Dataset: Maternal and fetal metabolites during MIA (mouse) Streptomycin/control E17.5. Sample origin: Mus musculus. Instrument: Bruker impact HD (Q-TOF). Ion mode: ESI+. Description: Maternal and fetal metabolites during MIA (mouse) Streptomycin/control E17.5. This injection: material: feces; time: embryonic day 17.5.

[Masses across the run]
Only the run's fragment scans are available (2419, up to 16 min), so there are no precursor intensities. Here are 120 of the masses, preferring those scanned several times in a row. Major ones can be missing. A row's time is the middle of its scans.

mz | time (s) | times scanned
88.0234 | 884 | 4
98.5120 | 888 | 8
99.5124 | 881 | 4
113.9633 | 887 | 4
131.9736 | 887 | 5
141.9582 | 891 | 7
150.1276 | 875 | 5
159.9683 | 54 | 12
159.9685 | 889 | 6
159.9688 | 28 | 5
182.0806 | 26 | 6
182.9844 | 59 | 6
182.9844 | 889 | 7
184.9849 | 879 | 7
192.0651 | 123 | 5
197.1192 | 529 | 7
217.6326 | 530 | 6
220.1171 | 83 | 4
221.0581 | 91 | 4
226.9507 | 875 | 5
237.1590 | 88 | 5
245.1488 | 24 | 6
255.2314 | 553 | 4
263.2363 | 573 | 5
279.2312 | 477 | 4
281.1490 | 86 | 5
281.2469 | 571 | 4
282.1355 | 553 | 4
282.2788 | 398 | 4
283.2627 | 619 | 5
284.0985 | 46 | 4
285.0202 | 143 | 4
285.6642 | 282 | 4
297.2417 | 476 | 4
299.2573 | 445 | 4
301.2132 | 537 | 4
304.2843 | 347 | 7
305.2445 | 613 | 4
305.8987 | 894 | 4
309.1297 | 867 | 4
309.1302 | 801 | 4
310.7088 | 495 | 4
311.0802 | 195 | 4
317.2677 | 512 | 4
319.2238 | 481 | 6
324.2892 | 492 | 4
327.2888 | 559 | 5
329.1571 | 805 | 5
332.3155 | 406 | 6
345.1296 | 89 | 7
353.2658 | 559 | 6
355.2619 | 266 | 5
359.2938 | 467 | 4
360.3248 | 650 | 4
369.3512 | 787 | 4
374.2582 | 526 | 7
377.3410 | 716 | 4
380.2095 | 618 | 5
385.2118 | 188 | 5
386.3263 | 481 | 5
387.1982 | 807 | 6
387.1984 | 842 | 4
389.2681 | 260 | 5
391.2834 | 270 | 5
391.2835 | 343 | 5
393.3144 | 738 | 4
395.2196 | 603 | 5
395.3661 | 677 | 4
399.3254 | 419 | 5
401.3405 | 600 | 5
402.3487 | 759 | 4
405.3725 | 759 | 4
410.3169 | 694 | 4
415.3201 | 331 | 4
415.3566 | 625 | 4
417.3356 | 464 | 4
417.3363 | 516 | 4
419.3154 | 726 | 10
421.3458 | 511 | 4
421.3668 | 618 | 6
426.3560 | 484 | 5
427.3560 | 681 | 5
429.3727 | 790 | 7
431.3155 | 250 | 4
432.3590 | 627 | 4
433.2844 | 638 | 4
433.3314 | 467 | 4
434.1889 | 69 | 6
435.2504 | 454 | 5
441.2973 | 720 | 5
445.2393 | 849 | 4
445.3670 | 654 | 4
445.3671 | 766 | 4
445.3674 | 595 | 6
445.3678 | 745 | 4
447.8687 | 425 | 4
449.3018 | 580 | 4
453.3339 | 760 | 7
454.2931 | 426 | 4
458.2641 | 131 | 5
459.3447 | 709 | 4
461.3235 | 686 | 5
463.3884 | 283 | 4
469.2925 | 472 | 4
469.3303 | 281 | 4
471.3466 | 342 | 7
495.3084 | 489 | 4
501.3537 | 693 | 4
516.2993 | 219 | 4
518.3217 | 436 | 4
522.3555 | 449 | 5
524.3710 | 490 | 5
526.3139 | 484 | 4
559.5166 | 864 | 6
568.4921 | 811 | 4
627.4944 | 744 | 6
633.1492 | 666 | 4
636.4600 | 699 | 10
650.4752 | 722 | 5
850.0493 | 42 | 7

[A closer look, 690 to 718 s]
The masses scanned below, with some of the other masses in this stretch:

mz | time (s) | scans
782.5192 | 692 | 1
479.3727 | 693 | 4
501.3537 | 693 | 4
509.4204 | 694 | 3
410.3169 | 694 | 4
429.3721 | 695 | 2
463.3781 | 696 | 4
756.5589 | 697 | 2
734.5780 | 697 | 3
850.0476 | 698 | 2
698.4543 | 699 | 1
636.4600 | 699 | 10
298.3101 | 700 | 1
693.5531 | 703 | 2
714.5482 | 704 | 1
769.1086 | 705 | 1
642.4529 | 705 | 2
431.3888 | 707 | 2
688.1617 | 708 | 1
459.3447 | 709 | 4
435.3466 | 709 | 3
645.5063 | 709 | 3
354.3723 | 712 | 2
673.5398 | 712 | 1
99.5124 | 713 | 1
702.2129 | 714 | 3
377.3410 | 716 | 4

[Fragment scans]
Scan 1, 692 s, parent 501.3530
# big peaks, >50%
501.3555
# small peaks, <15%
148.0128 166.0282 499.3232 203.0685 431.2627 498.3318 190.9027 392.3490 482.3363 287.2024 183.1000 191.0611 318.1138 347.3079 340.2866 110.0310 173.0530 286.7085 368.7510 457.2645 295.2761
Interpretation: Composition C29H50NaO5+; not identified further. Another ion of the same compound would help confirm this.

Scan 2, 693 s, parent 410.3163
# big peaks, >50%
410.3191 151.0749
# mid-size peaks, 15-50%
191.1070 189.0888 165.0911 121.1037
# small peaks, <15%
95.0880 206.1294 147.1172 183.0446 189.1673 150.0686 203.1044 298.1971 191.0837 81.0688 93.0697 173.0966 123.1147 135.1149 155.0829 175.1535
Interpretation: By mass alone: 165.0911 C10H13O2+, 93.0697 C7H9+. No formula scored well. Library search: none.

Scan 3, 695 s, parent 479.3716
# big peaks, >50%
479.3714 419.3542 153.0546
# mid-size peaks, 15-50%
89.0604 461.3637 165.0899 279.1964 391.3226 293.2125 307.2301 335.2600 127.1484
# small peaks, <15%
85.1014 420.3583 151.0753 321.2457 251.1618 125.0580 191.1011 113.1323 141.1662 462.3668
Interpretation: Best ion formula, uncertain: C29H51O5+. A better scan would help confirm this.

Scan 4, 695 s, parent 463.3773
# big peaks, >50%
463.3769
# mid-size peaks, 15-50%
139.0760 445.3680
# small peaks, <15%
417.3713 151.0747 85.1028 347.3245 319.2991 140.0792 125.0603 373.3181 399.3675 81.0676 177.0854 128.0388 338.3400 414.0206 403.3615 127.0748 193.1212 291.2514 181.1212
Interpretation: Best ion formula, uncertain: C29H51O4+.

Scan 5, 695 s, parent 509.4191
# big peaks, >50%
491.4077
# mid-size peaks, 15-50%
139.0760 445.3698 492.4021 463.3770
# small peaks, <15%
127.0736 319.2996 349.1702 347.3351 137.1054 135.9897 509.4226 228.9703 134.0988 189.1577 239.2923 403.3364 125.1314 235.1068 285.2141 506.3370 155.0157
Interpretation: Best ion formula, uncertain: C31H57O5+. Estimated probability 0.83.
Fragment ions: 125.1314 = C9H17+; 319.2996 = C22H39O+; 463.3770 = C29H51O4+; 491.4077 = C31H55O4+

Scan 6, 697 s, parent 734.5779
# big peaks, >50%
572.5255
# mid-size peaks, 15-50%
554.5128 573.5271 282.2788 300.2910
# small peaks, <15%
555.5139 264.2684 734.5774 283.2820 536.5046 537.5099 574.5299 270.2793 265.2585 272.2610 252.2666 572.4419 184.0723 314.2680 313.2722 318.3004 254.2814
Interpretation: Likely formula C40H79NO10 ([M+H]+, ion C40H80NO10+). Estimated probability 0.99. Likely class: Sphingolipids.
Fragment ions: 264.2684 = C18H34N+; 270.2793 = C17H36NO+; 282.2788 = C18H36NO+; 554.5128 = C34H68NO4+; 572.5255 = C34H70NO5+; 734.5774 = precursor

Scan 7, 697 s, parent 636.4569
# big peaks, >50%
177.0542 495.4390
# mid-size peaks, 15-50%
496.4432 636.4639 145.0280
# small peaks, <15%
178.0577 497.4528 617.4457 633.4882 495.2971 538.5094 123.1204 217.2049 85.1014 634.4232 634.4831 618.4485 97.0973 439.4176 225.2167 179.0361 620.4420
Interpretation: phosphatidylethanolamine; PE 28:0; C33H66NO8P; [M+H]+. Only the total of carbons and double bonds is known.
Fragment ions: 85.1014 = C6H13+; 145.0280 = C9H5O2+; 177.0542 = C10H9O3+; 495.4390 = C31H59O4+; 636.4639 = precursor

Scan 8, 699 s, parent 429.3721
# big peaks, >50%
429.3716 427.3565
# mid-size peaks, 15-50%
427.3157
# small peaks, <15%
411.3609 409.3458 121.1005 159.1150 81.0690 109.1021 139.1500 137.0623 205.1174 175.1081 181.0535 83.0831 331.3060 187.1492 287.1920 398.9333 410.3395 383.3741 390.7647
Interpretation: Composition C29H49O2+; not identified further.

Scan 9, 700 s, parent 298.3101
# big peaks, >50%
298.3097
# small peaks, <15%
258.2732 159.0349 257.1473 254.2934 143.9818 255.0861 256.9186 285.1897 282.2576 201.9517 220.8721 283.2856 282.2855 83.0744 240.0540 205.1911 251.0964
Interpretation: Best ion formula, uncertain: C19H40NO+.

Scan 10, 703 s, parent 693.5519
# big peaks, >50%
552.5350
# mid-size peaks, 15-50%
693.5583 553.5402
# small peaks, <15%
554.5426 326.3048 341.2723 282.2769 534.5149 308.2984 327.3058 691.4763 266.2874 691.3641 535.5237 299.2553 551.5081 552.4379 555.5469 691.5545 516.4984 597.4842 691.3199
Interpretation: Probably PE-Cer 35:0;O3, C37H77N2O7P, as [M+H]+. Estimated probability 0.89.
Fragment ions: 326.3048 = C20H40NO2+; 552.5350 = C35H70NO3+; 693.5583 = precursor

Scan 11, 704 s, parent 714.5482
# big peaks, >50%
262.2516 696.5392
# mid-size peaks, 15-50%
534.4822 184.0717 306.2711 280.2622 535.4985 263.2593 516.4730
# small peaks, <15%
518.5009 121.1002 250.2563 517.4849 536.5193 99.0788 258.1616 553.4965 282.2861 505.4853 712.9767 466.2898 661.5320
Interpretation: A weak lead: HexCer 34:2;O3, C40H75NO9, [M+H]+. Estimated probability 0.66.
Fragment ions: 121.1002 = C9H13+; 258.1616 = C17H22O2+•; 262.2516 = C18H32N+; 280.2622 = C18H34NO+; 517.4849 = C34H63NO2+•; 536.5193 = C38H66N+; 553.4965 = C38H65O2+; 696.5392 = C40H74NO8+

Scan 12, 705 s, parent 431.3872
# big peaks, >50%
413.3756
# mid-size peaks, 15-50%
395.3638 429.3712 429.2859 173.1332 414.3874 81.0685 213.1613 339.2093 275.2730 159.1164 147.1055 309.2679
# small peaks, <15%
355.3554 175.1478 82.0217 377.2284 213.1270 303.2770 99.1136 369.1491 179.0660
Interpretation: Composition C29H51O2+; not identified further.

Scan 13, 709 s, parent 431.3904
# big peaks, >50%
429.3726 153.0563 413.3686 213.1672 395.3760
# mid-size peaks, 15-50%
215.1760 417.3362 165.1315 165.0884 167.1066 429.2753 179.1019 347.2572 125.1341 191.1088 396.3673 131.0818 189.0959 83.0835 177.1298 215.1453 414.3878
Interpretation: By mass alone: 167.1066 C10H15O2+, 131.0818 C5H11N2O2+. No formula scored well. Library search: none.

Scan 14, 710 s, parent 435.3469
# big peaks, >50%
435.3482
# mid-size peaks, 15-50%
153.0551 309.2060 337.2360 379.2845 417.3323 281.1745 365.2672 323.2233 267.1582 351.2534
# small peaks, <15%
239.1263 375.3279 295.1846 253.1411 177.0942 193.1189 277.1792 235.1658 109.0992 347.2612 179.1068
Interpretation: Best ion formula, uncertain: C27H47O4+. A better scan would help confirm this. Estimated probability 0.82.
Fragment ions: 153.0551 = C8H9O3+; 179.1068 = C11H15O2+; 239.1263 = C13H19O4+; 267.1582 = C15H23O4+; 277.1792 = C17H25O3+; 281.1745 = C16H25O4+; 309.2060 = C18H29O4+; 337.2360 = C20H33O4+; 365.2672 = C22H37O4+; 379.2845 = C23H39O4+; 435.3482 = precursor

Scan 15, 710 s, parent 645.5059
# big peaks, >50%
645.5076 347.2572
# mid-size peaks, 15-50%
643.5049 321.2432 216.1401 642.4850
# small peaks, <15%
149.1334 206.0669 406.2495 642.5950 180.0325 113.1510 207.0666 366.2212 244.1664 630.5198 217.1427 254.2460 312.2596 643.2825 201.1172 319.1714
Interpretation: Best ion formula, uncertain: C38H70NaO6+. A better scan would help confirm this.

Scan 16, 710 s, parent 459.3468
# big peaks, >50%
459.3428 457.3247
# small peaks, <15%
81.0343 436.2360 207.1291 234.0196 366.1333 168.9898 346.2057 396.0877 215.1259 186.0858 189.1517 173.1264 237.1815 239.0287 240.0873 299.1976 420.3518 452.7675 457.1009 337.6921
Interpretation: No formula scored well. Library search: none.

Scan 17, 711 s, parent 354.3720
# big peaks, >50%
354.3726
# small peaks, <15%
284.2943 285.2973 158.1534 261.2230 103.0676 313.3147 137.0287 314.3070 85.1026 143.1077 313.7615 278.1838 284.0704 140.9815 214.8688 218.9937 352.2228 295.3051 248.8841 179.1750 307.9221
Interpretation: Likely formula C23H47NO ([M+H]+, ion C23H48NO+).

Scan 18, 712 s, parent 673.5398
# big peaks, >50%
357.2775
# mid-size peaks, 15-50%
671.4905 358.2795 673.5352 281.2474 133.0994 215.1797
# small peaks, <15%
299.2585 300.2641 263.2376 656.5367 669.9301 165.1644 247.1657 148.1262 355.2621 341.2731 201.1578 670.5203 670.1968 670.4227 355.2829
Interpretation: Best ion formula, uncertain: C42H73O6+. Estimated probability 0.60.
Fragment ions: 215.1797 = C16H23+; 281.2474 = C18H33O2+; 355.2621 = C24H35O2+; 355.2829 = C21H39O4+; 357.2775 = C24H37O2+; 656.5367 = C42H72O5+•; 673.5352 = precursor

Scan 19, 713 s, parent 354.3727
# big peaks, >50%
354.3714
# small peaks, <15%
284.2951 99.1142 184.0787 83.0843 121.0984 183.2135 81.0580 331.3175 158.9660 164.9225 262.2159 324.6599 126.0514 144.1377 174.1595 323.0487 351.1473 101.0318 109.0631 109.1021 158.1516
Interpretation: Likely formula C23H47NO ([M+H]+, ion C23H48NO+).

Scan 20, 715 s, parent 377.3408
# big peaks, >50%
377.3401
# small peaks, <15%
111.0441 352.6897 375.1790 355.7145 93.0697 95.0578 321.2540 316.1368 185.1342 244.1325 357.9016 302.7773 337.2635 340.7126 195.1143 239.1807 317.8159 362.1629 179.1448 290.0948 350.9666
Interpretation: By mass alone: 111.0441 C6H7O2+, 93.0697 C7H9+. No formula scored well. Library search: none.

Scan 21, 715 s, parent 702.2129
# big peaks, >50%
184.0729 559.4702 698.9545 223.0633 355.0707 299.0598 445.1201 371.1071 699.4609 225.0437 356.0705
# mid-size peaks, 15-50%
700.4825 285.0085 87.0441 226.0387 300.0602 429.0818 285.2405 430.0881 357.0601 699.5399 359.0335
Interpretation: By mass alone: 87.0441 C4H7O2+. No formula scored well. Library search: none.

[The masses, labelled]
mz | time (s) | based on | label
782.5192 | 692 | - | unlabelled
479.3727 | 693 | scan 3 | tentatively C29H51O5+
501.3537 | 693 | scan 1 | probably C29H50NaO5+
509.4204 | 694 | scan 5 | tentatively C31H57O5+
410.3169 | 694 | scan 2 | unlabelled
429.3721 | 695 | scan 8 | probably C29H49O2+
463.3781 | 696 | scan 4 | tentatively C29H51O4+
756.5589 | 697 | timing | probably [M+Na]+ of the molecule that gives 734.5780 (C40H79NO10)
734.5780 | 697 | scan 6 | probably C40H79NO10 [M+H]+
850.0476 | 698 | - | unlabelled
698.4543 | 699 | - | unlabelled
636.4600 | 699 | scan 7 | PE 28:0, C33H66NO8P [M+H]+
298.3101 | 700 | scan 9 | tentatively C19H40NO+
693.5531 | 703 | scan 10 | likely PE-Cer 35:0;O3, C37H77N2O7P [M+H]+
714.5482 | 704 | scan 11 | tentatively HexCer 34:2;O3, C40H75NO9 [M+H]+
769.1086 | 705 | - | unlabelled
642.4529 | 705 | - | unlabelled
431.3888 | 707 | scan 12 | probably C29H51O2+
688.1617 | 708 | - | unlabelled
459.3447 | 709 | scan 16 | unlabelled
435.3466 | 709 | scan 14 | tentatively C27H47O4+
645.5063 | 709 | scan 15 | tentatively C38H70NaO6+
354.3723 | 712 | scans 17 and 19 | probably C23H47NO [M+H]+
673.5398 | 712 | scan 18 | tentatively C42H73O6+
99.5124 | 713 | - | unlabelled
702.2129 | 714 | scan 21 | unlabelled
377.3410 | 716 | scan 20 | unlabelled

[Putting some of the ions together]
- At 697 s, 2 masses probably come from one molecule, C40H79NO10: 734.5780 [M+H]+ and 756.5589 [M+Na]+.